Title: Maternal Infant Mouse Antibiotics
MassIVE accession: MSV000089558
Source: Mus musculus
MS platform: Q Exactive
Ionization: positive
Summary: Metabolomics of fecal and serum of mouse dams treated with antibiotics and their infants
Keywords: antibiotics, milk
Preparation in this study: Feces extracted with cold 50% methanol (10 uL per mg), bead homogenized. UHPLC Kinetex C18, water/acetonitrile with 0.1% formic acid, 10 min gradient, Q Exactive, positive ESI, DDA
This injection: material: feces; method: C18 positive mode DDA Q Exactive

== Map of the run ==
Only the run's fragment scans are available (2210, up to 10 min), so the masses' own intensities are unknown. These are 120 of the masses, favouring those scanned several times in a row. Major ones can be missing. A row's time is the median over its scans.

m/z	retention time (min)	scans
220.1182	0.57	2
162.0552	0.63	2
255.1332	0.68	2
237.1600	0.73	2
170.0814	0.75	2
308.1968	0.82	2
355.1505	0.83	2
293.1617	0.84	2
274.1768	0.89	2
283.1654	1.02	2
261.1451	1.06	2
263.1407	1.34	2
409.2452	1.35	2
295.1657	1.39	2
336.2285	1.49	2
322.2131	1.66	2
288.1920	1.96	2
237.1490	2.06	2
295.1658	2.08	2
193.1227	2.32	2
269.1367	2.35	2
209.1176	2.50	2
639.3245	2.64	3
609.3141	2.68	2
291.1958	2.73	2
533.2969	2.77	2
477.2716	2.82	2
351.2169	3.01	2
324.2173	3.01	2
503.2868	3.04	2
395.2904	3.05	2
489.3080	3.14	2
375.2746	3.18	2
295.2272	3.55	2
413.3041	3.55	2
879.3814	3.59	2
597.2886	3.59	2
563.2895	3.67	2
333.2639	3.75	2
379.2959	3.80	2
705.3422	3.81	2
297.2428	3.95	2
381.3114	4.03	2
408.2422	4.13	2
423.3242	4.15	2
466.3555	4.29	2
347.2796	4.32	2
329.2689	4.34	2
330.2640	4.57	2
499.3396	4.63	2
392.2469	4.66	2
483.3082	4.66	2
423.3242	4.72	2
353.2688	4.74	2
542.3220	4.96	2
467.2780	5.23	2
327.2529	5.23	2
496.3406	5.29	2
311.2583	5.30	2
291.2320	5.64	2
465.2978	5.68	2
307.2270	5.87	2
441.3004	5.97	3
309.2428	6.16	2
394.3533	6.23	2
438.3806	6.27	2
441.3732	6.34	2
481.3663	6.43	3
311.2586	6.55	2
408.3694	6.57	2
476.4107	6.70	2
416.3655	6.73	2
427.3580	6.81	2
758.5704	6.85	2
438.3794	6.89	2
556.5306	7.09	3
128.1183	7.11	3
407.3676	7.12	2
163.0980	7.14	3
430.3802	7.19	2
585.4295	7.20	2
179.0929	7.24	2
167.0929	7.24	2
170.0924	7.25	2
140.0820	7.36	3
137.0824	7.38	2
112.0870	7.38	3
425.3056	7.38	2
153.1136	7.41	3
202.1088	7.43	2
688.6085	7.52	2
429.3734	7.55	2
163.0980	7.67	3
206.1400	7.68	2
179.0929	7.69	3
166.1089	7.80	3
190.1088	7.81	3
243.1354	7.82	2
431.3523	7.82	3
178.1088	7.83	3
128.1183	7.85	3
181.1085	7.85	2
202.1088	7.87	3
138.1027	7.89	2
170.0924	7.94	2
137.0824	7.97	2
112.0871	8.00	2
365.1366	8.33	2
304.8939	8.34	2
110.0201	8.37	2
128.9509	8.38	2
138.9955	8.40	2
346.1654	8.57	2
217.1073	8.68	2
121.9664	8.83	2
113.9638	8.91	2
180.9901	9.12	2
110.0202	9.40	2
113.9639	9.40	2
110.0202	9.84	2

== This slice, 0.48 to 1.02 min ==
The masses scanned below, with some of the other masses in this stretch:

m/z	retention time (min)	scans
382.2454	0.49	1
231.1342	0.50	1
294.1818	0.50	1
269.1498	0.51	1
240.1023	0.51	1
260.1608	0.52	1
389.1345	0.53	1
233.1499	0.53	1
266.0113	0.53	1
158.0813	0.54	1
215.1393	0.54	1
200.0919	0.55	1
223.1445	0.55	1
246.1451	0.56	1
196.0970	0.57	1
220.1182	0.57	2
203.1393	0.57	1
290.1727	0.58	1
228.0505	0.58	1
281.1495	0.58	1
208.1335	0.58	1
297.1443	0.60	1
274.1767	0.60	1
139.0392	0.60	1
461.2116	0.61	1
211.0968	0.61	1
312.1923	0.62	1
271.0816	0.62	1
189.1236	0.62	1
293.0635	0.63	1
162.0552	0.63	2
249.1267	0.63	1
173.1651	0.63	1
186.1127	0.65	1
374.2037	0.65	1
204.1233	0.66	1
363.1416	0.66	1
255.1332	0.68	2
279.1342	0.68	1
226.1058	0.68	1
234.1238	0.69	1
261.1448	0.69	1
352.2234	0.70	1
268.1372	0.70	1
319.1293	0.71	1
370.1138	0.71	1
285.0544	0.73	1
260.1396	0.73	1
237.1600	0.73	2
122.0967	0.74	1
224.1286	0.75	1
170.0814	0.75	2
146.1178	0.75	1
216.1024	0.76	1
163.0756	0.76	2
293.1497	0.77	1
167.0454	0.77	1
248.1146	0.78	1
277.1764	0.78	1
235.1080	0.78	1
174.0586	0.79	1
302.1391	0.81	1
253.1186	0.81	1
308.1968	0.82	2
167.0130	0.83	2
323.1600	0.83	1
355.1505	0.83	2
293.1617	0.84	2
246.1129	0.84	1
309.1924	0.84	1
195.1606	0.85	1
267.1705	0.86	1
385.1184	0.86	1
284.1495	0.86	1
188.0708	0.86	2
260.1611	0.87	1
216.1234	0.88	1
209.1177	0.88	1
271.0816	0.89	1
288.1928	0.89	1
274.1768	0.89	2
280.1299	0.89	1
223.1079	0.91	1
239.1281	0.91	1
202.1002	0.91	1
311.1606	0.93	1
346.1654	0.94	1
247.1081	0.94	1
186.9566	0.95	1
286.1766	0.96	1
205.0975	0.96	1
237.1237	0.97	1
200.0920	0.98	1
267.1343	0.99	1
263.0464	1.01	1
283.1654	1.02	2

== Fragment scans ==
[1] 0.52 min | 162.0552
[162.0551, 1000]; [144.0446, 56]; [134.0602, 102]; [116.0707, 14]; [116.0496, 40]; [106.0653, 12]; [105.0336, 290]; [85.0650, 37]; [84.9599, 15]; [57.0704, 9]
Composition C9H8NO2+; not identified further.
Peak formulas, by exact mass:
105.0336 C7H5O+
106.0653 C7H8N+
116.0496 C8H6N+
134.0602 C8H8NO+
144.0446 C9H6NO+
162.0551 C9H8NO2+ (precursor)

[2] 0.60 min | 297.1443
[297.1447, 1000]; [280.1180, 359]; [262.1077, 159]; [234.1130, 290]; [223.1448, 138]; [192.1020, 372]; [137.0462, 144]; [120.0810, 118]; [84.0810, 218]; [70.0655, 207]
Level 4: C14H21N2O5+.
Peak formulas, by exact mass:
70.0655 C4H8N+
84.0810 C5H10N+
120.0810 C8H10N+
192.1020 C11H14NO2+
223.1448 C12H19N2O2+
234.1130 C13H16NO3+
262.1077 C14H16NO4+
280.1180 C14H18NO5+
297.1447 C14H21N2O5+ (precursor)

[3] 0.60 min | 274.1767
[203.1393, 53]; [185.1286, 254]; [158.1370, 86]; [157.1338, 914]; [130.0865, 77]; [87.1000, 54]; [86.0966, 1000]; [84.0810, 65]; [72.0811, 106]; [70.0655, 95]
Likely formula C12H23N3O4 ([M+H]+, ion C12H24N3O4+). Likely class: Polypeptides.
Possible structures for C12H23N3O4 [M+H]+ (probability):
Ile-Ala-Ala, CCC(C)C(N)C(=O)NC(C)C(=O)NC(C)C(=O)O, p=0.15
Leu-Ala-Ala, CC(C)CC(N)C(=O)NC(C)C(=O)NC(C)C(=O)O, p=0.11
not listed, p=0.74
Peak formulas, by exact mass:
70.0655 C4H8N+
72.0811 C4H10N+
84.0810 C5H10N+
86.0966 C5H12N+
130.0865 C6H12NO2+
157.1338 C8H17N2O+
185.1286 C9H17N2O2+
203.1393 C9H19N2O3+

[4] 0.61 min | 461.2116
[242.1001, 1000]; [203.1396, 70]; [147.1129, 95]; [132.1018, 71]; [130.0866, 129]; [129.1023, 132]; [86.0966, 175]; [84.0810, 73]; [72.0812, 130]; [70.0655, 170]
Composition C18H34N2NaO10+; not identified further.
Peak formulas, by exact mass:
70.0655 C4H8N+
72.0812 C4H10N+
84.0810 C5H10N+
86.0966 C5H12N+
129.1023 C6H13N2O+
130.0866 C6H12NO2+
132.1018 C6H14NO2+
147.1129 C6H15N2O2+
203.1396 C9H19N2O3+
242.1001 C9H17NNaO5+

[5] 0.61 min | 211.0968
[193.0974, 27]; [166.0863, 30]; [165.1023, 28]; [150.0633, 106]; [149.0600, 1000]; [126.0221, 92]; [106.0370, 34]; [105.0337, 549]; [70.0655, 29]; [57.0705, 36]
Likely formula C11H14O4 ([M+H]+, ion C11H15O4+). Likely class: Benzene and substituted derivatives.
Possible structures for C11H14O4 [M+H]+ (probability):
2-(2-Hydroxyethoxy)ethyl benzoate, O=C(OCCOCCO)c1ccccc1, p=0.56
not listed, p=0.44
Peak formulas, by exact mass:
105.0337 C7H5O+
149.0600 C9H9O2+

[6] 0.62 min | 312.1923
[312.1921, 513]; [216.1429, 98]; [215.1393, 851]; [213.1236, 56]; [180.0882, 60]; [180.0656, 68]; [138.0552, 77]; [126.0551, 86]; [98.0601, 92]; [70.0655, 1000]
Likely formula C15H25N3O4 ([M+H]+, ion C15H26N3O4+). Likely class: Polypeptides.
Possible structures for C15H25N3O4 [M+H]+ (probability):
Pro-Pro-Val, CC(C)C(NC(=O)C1CCCN1C(=O)C1CCCN1)C(=O)O, p=0.39
Val-pro-pro, CC(C)C(N)C(=O)N1CCCC1C(=O)N1CCCC1C(=O)O, p=0.11
Pro-Val-Pro, CC(C)C(NC(=O)C1CCCN1)C(=O)N1CCCC1C(=O)O, p=0.07
not listed, p=0.43
Peak formulas, by exact mass:
70.0655 C4H8N+
98.0601 C5H8NO+
126.0551 C6H8NO2+
138.0552 C7H8NO2+
180.0656 C9H10NO3+
213.1236 C10H17N2O3+
215.1393 C10H19N2O3+
312.1921 C15H26N3O4+ (precursor)

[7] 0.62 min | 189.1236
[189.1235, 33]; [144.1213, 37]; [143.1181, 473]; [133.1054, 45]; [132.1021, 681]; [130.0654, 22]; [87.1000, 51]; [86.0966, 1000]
Likely formula C8H16N2O3 ([M+H]+, ion C8H17N2O3+). Likely class: Carboxylic acids and derivatives.
Possible structures for C8H16N2O3 [M+H]+ (probability):
Gly-Ile, CCC(C)C(NC(=O)CN)C(=O)O, p=0.15
Gly-Leu, CC(C)CC(NC(=O)CN)C(=O)O, p=0.12
not listed, p=0.73
Peak formulas, by exact mass:
86.0966 C5H12N+
132.1021 C6H14NO2+
143.1181 C7H15N2O+
189.1235 C8H17N2O3+ (precursor)

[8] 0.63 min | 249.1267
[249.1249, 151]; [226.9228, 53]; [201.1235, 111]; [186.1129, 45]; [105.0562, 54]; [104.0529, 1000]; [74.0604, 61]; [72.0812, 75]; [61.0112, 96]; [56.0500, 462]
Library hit: met-val; C10H20N2O3S; [M+H]+; CSCCC(N)C(=O)NC(C(=O)O)C(C)C. Compound class: Carboxylic acids and derivatives.
Peak formulas, by exact mass:
56.0500 C3H6N+
61.0112 C2H5S+
72.0812 C4H10N+ valine immonium
74.0604 C3H8NO+
104.0529 C4H10NS+
201.1235 C9H17N2O3+
249.1249 C10H21N2O3S+ (precursor)

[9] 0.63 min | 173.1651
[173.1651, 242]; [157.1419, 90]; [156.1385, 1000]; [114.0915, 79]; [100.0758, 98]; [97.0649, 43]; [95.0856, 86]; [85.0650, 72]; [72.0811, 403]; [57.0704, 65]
Likely formula C9H20N2O ([M+H]+, ion C9H21N2O+). Likely class: Carboximidic acids and derivatives.
Peak formulas, by exact mass:
57.0704 C4H9+
72.0811 C4H10N+
85.0650 C5H9O+
95.0856 C7H11+
100.0758 C5H10NO+
114.0915 C6H12NO+
156.1385 C9H18NO+
173.1651 C9H21N2O+ (precursor)

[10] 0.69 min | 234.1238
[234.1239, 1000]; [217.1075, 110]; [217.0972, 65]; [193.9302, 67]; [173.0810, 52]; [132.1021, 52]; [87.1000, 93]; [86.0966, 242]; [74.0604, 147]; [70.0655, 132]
Likely formula C12H15N3O2 ([M+H]+, ion C12H16N3O2+).
Peak formulas, by exact mass:
70.0655 C4H8N+
74.0604 C3H8NO+
86.0966 C5H12N+
217.0972 C12H13N2O2+
234.1239 C12H16N3O2+ (precursor)

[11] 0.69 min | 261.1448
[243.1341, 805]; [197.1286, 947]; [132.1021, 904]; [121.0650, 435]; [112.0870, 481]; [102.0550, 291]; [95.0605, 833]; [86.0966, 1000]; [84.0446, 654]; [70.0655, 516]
Likely formula C11H20N2O5 ([M+H]+, ion C11H21N2O5+). Likely class: Carboxylic acids and derivatives.
Possible structures for C11H20N2O5 [M+H]+ (probability):
Glu-Leu, CC(C)CC(NC(=O)C(N)CCC(=O)O)C(=O)O, p=0.18
glutamylisoleucine, CCC(C)C(NC(=O)C(N)CCC(=O)O)C(=O)O, p=0.10
not listed, p=0.72
Peak formulas, by exact mass:
70.0655 C4H8N+
84.0446 C4H6NO+
86.0966 C5H12N+
95.0605 C5H7N2+
102.0550 C4H8NO2+
121.0650 C8H9O+
132.1021 C6H14NO2+
197.1286 C10H17N2O2+
243.1341 C11H19N2O4+

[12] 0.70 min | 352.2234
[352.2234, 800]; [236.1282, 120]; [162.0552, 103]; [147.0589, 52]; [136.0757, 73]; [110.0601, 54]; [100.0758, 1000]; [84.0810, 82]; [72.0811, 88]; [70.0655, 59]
Likely formula C18H29N3O4 ([M+H]+, ion C18H30N3O4+). Likely class: Phenols.
Possible structures for C18H29N3O4 [M+H]+ (probability):
CC(=O)NCCCNCCCCNC(=O)CCc1ccc(O)c(O)c1 (in silico), p=0.19
not listed, p=0.81
Peak formulas, by exact mass:
70.0655 C4H8N+
72.0811 C4H10N+
84.0810 C5H10N+
100.0758 C5H10NO+
110.0601 C6H8NO+
136.0757 C8H10NO+
162.0552 C9H8NO2+
236.1282 C13H18NO3+
352.2234 C18H30N3O4+ (precursor)

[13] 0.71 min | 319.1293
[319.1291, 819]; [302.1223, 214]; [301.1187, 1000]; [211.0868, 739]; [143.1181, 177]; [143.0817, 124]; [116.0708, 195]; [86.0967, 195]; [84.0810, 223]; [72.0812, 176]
Likely formula C16H18N2O5 ([M+H]+, ion C16H19N2O5+).
Possible structures for C16H18N2O5 [M+H]+ (probability):
1-(9H-pyrido[3,4-b]indol-1-yl)pentane-1,2,3,4,5-pentol, OCC(O)C(O)C(O)C(O)c1nccc2c1[nH]c1ccccc12 (in silico), p=0.11
OCc1cc2c([nH]c3ccccc32)c(C(O)C(O)C(O)CO)n1, p=0.06
1-(1H-perimidin-2-yl)pentane-1,2,3,4,5-pentol, OCC(O)C(O)C(O)C(O)C1=Nc2cccc3cccc(c23)N1, p=0.04
not listed, p=0.79
Peak formulas, by exact mass:
72.0812 C4H10N+
84.0810 C5H10N+
86.0967 C5H12N+
116.0708 C5H10NO2+
143.0817 C6H11N2O2+
211.0868 C13H11N2O+
301.1187 C16H17N2O4+
319.1291 C16H19N2O5+ (precursor)

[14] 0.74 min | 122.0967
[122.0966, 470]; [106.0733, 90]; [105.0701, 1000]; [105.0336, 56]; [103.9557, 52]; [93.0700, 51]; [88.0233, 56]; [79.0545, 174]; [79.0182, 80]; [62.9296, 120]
Composition C8H12N+; not identified further.
Peak formulas, by exact mass:
79.0545 C6H7+
93.0700 C7H9+
105.0701 C8H9+
122.0966 C8H12N+ (precursor)

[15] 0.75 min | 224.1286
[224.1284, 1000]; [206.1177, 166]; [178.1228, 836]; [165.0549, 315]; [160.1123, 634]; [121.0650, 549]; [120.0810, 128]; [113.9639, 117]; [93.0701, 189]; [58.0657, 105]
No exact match. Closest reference: a known compound, CC(O)CNC(Cc1ccc(O)cc1)C(=O)O ([M+H]+ 240.1230), shifted by -15.9949 (-O). 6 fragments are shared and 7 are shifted. That gives C12H17NO3 ([M+H]+). The link is tentative.
Peak formulas, by exact mass:
58.0657 C3H8N+
120.0810 C8H10N+
121.0650 C8H9O+
160.1123 C11H14N+
165.0549 C9H9O3+
178.1228 C11H16NO+
206.1177 C12H16NO2+
224.1284 C12H18NO3+ (precursor)

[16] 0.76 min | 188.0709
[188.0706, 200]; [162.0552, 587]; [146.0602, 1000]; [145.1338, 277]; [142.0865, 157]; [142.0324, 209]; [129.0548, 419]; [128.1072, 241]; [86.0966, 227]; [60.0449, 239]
Composition C11H10NO2+; not identified further.

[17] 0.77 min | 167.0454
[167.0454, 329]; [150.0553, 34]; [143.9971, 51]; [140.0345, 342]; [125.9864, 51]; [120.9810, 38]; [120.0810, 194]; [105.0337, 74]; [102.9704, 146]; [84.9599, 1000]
Likely formula C7H6N2O3 ([M+H]+, ion C7H7N2O3+). Much of the strong signal is not assigned to this ion.

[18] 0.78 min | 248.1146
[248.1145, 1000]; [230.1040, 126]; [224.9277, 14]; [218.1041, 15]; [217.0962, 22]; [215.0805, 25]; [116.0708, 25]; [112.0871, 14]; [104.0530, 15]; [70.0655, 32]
Ion formula probably C10H19N2O3S+. The selected precursor is its M+1 isotope peak.

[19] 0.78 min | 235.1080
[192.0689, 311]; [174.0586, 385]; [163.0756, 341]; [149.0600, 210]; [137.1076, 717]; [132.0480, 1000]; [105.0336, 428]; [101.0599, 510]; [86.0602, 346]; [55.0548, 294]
Likely formula C12H14N2O3 ([M+H]+, ion C12H15N2O3+). A better scan would help confirm this.
Peak formulas, by exact mass:
55.0548 C4H7+
86.0602 C4H8NO+
101.0599 C5H9O2+
105.0336 C7H5O+
137.1076 C8H13N2+
149.0600 C9H9O2+
163.0756 C10H11O2+

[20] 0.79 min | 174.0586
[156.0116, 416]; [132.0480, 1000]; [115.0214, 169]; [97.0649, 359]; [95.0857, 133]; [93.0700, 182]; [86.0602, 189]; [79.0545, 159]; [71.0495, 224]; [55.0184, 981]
Ion formula probably C7H12NO2S+.
Possible structures (probability):
3-(2-acetamidoethylsulfanyl)propanoic acid, CC(=O)NCCSCCC(=O)O as [M+H-H2O]+, p=0.28
S-(2-acetamidoethyl) prop-2-enethioate, C=CC(=O)SCCNC(C)=O as [M+H]+, p=0.10
CC(=O)NCCSC(=O)C(C)O as [M+H-H2O]+ (in silico), p=0.03
not listed, p=0.59
Peak formulas, by exact mass:
55.0184 C3H3O+
71.0495 C4H7O+
79.0545 C6H7+
86.0602 C4H8NO+
93.0700 C7H9+
95.0857 C7H11+
97.0649 C6H9O+
115.0214 C5H7OS+
132.0480 C5H10NOS+

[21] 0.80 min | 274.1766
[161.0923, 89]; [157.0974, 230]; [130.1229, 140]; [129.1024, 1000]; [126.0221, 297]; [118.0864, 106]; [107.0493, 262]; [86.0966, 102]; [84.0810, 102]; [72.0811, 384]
Likely formula C12H23N3O4 ([M+H]+, ion C12H24N3O4+).
Possible structures for C12H23N3O4 [M+H]+ (probability):
Gly-Val-Val, CC(C)C(NC(=O)C(NC(=O)CN)C(C)C)C(=O)O, p=0.45
Val-Gly-Val, CC(C)C(N)C(=O)NCC(=O)NC(C(=O)O)C(C)C, p=0.05
not listed, p=0.50
Peak formulas, by exact mass:
72.0811 C4H10N+
84.0810 C5H10N+
86.0966 C5H12N+
107.0493 C7H7O+
118.0864 C5H12NO2+
129.1024 C6H13N2O+
130.1229 C7H16NO+
157.0974 C7H13N2O2+
161.0923 C6H13N2O3+

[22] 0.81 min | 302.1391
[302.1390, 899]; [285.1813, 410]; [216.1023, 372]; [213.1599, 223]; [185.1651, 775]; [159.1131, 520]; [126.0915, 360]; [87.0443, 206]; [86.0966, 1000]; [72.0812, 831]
Ion formula probably C17H20NO4+.
Peak formulas, by exact mass:
72.0812 C4H10N+
86.0966 C5H12N+
87.0443 C4H7O2+
126.0915 C7H12NO+
216.1023 C13H14NO2+
302.1390 C17H20NO4+ (precursor)

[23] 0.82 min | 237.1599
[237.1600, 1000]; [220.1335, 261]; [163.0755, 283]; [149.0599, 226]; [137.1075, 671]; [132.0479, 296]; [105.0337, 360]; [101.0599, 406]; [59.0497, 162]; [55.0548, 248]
Ion formula probably C13H21N2O2+.
Peak formulas, by exact mass:
55.0548 C4H7+
59.0497 C3H7O+
101.0599 C5H9O2+
105.0337 C7H5O+
137.1075 C8H13N2+
149.0599 C9H9O2+
163.0755 C10H11O2+
220.1335 C13H18NO2+
237.1600 C13H21N2O2+ (precursor)

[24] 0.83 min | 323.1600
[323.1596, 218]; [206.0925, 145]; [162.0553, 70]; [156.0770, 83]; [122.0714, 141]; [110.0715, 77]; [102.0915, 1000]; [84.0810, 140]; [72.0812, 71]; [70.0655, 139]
Composition C16H23N2O5+; not identified further. A better scan would help confirm this.
Peak formulas, by exact mass:
70.0655 C4H8N+
72.0812 C4H10N+
84.0810 C5H10N+
102.0915 C5H12NO+
162.0553 C9H8NO2+
323.1596 C16H23N2O5+ (precursor)

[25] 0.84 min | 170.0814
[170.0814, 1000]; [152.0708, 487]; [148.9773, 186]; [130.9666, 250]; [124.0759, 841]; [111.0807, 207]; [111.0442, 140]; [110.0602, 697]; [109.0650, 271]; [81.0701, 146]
Composition C8H12NO3+; not identified further.
Peak formulas, by exact mass:
81.0701 C6H9+
109.0650 C7H9O+
110.0602 C6H8NO+
111.0442 C6H7O2+
111.0807 C7H11O+
124.0759 C7H10NO+
152.0708 C8H10NO2+
170.0814 C8H12NO3+ (precursor)

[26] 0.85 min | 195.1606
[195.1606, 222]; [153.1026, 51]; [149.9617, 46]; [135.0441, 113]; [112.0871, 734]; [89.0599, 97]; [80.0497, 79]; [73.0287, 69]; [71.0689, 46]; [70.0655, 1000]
Ion formula probably C10H19N4+.
Peak formulas, by exact mass:
70.0655 C4H8N+
80.0497 C5H6N+
112.0871 C5H10N3+
195.1606 C10H19N4+ (precursor)

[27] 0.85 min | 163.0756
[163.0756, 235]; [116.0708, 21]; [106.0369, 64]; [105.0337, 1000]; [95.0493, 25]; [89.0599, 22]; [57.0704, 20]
Composition C10H11O2+; not identified further. Possibly formed in the source.
Peak formulas, by exact mass:
105.0337 C7H5O+
163.0756 C10H11O2+ (precursor)

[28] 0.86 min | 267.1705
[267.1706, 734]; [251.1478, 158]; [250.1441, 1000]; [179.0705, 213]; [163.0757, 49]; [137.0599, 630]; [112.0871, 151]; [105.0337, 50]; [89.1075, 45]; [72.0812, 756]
Composition C14H23N2O3+; not identified further. Likely class: Phenols.
Peak formulas, by exact mass:
72.0812 C4H10N+
89.1075 C4H13N2+
105.0337 C7H5O+
137.0599 C8H9O2+
163.0757 C10H11O2+
179.0705 C10H11O3+
250.1441 C14H20NO3+
267.1706 C14H23N2O3+ (precursor)

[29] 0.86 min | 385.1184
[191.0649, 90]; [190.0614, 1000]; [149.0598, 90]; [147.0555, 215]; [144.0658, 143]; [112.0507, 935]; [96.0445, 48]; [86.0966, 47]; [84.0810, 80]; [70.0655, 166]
Fragments with one fitting formula: 144.0658 C6H10NO3+, 112.0507 C4H6N3O+, 84.0810 C5H10N+, 70.0655 C4H8N+. Often a marker: 70.0655 (proline immonium); isomers are possible. Formula candidates: C15H21N4O6S+, score 0.23.

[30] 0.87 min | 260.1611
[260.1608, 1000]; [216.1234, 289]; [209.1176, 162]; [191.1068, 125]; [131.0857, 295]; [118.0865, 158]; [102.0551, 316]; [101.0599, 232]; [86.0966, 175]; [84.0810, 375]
Likely formula C11H21N3O4 ([M+H]+, ion C11H22N3O4+). A better scan would help confirm this.
Possible structures for C11H21N3O4 [M+H]+ (probability):
Ala-Gly-Ile, CCC(C)C(NC(=O)CNC(=O)C(C)N)C(=O)O, p=0.09
Ala-Gly-Leu, CC(C)CC(NC(=O)CNC(=O)C(C)N)C(=O)O, p=0.03
not listed, p=0.88
Peak formulas, by exact mass:
84.0810 C5H10N+
86.0966 C5H12N+
101.0599 C5H9O2+
102.0551 C4H8NO2+
118.0865 C5H12NO2+
131.0857 C10H11+
216.1234 C10H18NO4+
260.1608 C11H22N3O4+ (precursor)

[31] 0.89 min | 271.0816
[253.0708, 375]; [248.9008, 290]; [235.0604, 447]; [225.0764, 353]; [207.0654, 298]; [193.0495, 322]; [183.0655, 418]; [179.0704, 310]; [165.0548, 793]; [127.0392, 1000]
Ion C12H15O7+; neutral C12H14O7, RDBE 6; structure open.
Peak formulas, by exact mass:
127.0392 C6H7O3+
165.0548 C9H9O3+
179.0704 C10H11O3+
183.0655 C9H11O4+
193.0495 C10H9O4+
207.0654 C11H11O4+
225.0764 C11H13O5+
235.0604 C12H11O5+
253.0708 C12H13O6+

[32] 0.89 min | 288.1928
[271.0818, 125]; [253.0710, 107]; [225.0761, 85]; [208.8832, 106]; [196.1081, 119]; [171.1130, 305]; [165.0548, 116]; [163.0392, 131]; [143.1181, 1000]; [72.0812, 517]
Likely formula C13H25N3O4 ([M+H]+, ion C13H26N3O4+). A better scan would help confirm this.
Possible structures for C13H25N3O4 [M+H]+ (probability):
Ala-Val-Val, CC(N)C(=O)NC(C(=O)NC(C(=O)O)C(C)C)C(C)C, p=0.37
not listed, p=0.63
Peak formulas, by exact mass:
72.0812 C4H10N+
143.1181 C7H15N2O+
171.1130 C8H15N2O2+

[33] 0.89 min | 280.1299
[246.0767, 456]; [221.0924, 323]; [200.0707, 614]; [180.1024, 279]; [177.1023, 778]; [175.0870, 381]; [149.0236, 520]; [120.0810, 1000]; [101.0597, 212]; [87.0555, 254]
Tentative: asparaginyl-phenylalanine (C13H17N3O4, [M+H]+), NC(=O)CC(N)C(=O)NC(Cc1ccccc1)C(=O)O, or a close isomer.
Peak formulas, by exact mass:
87.0555 C3H7N2O+
120.0810 C8H10N+
149.0236 C8H5O3+
175.0870 C10H11N2O+
177.1023 C10H13N2O+
200.0707 C12H10NO2+
221.0924 C11H13N2O3+

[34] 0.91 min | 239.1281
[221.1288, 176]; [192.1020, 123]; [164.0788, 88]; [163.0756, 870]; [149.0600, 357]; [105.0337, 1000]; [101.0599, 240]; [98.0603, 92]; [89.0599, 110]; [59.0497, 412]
Ion formula probably C13H19O4+.
Peak formulas, by exact mass:
59.0497 C3H7O+
89.0599 C4H9O2+
101.0599 C5H9O2+
105.0337 C7H5O+
149.0600 C9H9O2+
163.0756 C10H11O2+

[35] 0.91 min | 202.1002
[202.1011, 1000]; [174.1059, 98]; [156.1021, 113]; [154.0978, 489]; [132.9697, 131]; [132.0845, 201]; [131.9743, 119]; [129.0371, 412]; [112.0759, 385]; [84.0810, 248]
Ion formula probably C8H16N3OS+.
Peak formulas, by exact mass:
84.0810 C5H10N+
112.0759 C6H10NO+
129.0371 C6H9OS+
132.0845 C6H14NS+
154.0978 C7H12N3O+
174.1059 C7H16N3S+
202.1011 C8H16N3OS+ (precursor)

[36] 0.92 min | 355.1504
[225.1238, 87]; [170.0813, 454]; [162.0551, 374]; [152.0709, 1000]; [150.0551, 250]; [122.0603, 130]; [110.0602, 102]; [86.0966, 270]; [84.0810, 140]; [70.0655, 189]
Likely formula C16H22N2O7 ([M+H]+, ion C16H23N2O7+).
Peak formulas, by exact mass:
70.0655 C4H8N+
84.0810 C5H10N+
86.0966 C5H12N+
110.0602 C6H8NO+
122.0603 C7H8NO+
150.0551 C8H8NO2+
152.0709 C8H10NO2+
162.0551 C9H8NO2+
170.0813 C8H12NO3+
225.1238 C11H17N2O3+

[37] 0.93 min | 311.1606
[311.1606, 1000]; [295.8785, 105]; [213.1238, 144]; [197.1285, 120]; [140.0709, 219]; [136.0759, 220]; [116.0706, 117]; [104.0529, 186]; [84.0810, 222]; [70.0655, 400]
Ion formula probably C15H23N2O5+.
Peak formulas, by exact mass:
70.0655 C4H8N+
84.0810 C5H10N+
116.0706 C5H10NO2+
136.0759 C8H10NO+
140.0709 C7H10NO2+
197.1285 C10H17N2O2+
213.1238 C10H17N2O3+
311.1606 C15H23N2O5+ (precursor)

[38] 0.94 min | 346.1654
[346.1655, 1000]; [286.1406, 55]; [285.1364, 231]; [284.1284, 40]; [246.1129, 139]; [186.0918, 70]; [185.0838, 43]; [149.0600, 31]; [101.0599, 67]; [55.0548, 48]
Ion formula probably C19H24NO5+. A better scan would help confirm this.
Peak formulas, by exact mass:
55.0548 C4H7+
101.0599 C5H9O2+
149.0600 C9H9O2+
185.0838 C12H11NO+•
186.0918 C12H12NO+
246.1129 C14H16NO3+
284.1284 C17H18NO3+
285.1364 C17H19NO3+•
346.1655 C19H24NO5+ (precursor)

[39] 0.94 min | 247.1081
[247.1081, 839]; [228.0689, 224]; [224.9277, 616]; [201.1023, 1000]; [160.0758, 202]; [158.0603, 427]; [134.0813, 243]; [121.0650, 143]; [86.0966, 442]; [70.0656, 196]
Likely formula C13H14N2O3 ([M+H]+, ion C13H15N2O3+).
Peak formulas, by exact mass:
70.0656 C4H8N+
121.0650 C8H9O+
158.0603 C10H8NO+
160.0758 C10H10NO+
201.1023 C12H13N2O+
247.1081 C13H15N2O3+ (precursor)

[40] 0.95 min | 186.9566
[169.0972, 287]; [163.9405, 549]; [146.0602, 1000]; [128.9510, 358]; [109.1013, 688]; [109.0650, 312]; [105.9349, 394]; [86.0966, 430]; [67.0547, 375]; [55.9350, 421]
Reads as inorganic or metal-containing ion.

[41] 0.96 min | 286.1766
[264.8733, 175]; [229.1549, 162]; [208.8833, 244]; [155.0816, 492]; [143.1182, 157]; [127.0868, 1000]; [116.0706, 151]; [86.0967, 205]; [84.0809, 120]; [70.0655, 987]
Likely formula C13H23N3O4 ([M+H]+, ion C13H24N3O4+).
Possible structures for C13H23N3O4 [M+H]+ (probability):
Gly-Pro-Ile, CCC(C)C(NC(=O)C1CCCN1C(=O)CN)C(=O)O, p=0.15
Gly-Pro-Leu, CC(C)CC(NC(=O)C1CCCN1C(=O)CN)C(=O)O, p=0.10
not listed, p=0.75
Peak formulas, by exact mass:
70.0655 C4H8N+
84.0809 C5H10N+
86.0967 C5H12N+
116.0706 C5H10NO2+
127.0868 C6H11N2O+
143.1182 C7H15N2O+
155.0816 C7H11N2O2+
229.1549 C11H21N2O3+

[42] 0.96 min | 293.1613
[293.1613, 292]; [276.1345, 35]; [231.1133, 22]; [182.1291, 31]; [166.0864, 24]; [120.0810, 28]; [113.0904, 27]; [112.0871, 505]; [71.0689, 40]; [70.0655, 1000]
Ion formula probably C14H21N4O3+.
Peak formulas, by exact mass:
70.0655 C4H8N+
112.0871 C5H10N3+
293.1613 C14H21N4O3+ (precursor)

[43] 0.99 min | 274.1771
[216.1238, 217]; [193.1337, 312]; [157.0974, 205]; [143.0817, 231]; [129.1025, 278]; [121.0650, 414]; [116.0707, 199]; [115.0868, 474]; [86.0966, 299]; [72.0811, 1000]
Likely formula C12H23N3O4 ([M+H]+, ion C12H24N3O4+).
Peak formulas, by exact mass:
72.0811 C4H10N+
86.0966 C5H12N+
115.0868 C5H11N2O+
116.0707 C5H10NO2+
121.0650 C8H9O+
129.1025 C6H13N2O+
143.0817 C6H11N2O2+
157.0974 C7H13N2O2+
193.1337 C11H17N2O+
216.1238 C10H18NO4+

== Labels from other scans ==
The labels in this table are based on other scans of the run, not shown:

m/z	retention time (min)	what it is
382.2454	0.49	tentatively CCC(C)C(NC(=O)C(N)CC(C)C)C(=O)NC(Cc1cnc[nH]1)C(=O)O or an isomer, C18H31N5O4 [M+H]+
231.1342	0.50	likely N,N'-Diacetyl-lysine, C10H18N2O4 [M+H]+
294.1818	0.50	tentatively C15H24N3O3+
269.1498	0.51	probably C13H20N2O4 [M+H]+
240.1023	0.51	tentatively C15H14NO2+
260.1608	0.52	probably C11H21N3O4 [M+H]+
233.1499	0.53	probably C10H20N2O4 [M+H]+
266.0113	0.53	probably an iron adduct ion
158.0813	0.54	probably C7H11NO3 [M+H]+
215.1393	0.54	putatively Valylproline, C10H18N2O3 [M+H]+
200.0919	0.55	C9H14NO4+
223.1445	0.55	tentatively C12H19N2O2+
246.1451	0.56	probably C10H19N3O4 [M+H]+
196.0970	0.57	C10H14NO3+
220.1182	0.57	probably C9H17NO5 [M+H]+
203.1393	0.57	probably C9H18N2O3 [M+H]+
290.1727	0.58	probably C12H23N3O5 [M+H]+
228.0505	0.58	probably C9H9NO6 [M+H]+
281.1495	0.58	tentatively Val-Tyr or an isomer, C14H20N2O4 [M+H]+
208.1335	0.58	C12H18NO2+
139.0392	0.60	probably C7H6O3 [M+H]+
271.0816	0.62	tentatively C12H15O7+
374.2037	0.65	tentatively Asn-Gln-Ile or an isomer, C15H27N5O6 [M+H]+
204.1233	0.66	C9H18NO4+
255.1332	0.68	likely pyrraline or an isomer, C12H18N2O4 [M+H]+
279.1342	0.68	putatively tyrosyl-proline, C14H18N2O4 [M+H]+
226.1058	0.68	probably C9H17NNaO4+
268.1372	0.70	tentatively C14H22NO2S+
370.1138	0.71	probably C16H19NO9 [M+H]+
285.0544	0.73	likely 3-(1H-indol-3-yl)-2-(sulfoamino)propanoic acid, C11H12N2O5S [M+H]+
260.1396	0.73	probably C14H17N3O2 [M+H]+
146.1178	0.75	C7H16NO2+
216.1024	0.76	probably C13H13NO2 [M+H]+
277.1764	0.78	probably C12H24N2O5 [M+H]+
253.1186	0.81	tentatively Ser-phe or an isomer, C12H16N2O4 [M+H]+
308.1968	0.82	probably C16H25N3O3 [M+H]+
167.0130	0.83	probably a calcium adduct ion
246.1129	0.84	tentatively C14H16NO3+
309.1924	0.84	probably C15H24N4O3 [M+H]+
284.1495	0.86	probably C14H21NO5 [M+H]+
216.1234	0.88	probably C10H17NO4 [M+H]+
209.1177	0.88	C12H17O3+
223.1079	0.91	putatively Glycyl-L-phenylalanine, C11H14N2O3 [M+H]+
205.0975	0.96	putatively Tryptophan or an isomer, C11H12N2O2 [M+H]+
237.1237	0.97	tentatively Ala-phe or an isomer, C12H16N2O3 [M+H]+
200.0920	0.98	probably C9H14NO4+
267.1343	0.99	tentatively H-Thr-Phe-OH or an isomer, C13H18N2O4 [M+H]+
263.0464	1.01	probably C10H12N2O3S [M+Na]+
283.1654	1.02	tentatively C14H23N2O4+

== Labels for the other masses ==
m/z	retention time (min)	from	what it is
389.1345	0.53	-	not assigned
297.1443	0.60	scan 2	C14H21N2O5+
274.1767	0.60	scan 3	probably C12H23N3O4 [M+H]+
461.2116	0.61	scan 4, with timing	probably [2M+Na]+ of the molecule that gives 220.1182 (C9H17NO5)
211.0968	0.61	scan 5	probably C11H14O4 [M+H]+
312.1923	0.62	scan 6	probably C15H25N3O4 [M+H]+
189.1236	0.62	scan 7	probably C8H16N2O3 [M+H]+
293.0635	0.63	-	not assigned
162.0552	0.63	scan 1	C9H8NO2+
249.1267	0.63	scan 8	putatively met-val, C10H20N2O3S [M+H]+
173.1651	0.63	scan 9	probably C9H20N2O [M+H]+
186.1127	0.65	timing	probably [M+H-NH3]+ of the molecule that gives 203.1393 (C9H18N2O3)
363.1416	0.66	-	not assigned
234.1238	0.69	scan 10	probably C12H15N3O2 [M+H]+
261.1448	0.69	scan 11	probably C11H20N2O5 [M+H]+
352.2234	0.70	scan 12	probably C18H29N3O4 [M+H]+
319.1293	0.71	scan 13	probably C16H18N2O5 [M+H]+
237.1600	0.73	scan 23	tentatively C13H21N2O2+
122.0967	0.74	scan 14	C8H12N+
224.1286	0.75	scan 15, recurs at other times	probably C12H17NO3 [M+H]+ (perhaps background, or a peak's tail)
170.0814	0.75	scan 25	C8H12NO3+
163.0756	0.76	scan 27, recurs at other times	C10H11O2+ (perhaps background, or a peak's tail)
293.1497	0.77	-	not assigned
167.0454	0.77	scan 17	probably C7H6N2O3 [M+H]+ (the spectrum may be mixed)
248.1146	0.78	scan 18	perhaps an isotope peak of C10H19N2O3S+
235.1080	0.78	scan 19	probably C12H14N2O3 [M+H]+
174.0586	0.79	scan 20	tentatively C7H12NO2S+
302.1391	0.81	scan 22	tentatively C17H20NO4+
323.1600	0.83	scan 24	probably C16H23N2O5+
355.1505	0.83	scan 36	probably C16H22N2O7 [M+H]+
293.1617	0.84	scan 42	tentatively C14H21N4O3+
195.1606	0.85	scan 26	tentatively C10H19N4+
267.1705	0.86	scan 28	C14H23N2O3+
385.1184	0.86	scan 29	not assigned
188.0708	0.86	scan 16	probably C11H10NO2+
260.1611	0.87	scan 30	probably C11H21N3O4 [M+H]+
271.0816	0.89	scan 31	C12H15O7+
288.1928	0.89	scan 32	probably C13H25N3O4 [M+H]+
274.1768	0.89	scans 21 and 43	probably C12H23N3O4 [M+H]+
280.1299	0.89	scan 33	tentatively asparaginyl-phenylalanine or an isomer, C13H17N3O4 [M+H]+
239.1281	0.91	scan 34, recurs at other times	tentatively C13H19O4+ (perhaps background, or a peak's tail)
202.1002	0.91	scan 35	tentatively C8H16N3OS+
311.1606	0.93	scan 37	tentatively C15H23N2O5+
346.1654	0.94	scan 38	tentatively C19H24NO5+
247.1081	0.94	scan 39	probably C13H14N2O3 [M+H]+
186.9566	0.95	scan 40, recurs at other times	probably an inorganic or metal-containing ion (perhaps background, or a peak's tail)
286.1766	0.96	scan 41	probably C13H23N3O4 [M+H]+

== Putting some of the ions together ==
- At 0.57 min, 2 masses probably come from one molecule, C9H17NO5: 220.1182 [M+H]+ and 461.2116 [2M+Na]+.
- At 0.57 min, 2 masses probably come from one molecule, C9H18N2O3: 203.1393 [M+H]+ and 186.1127 [M+H-NH3]+.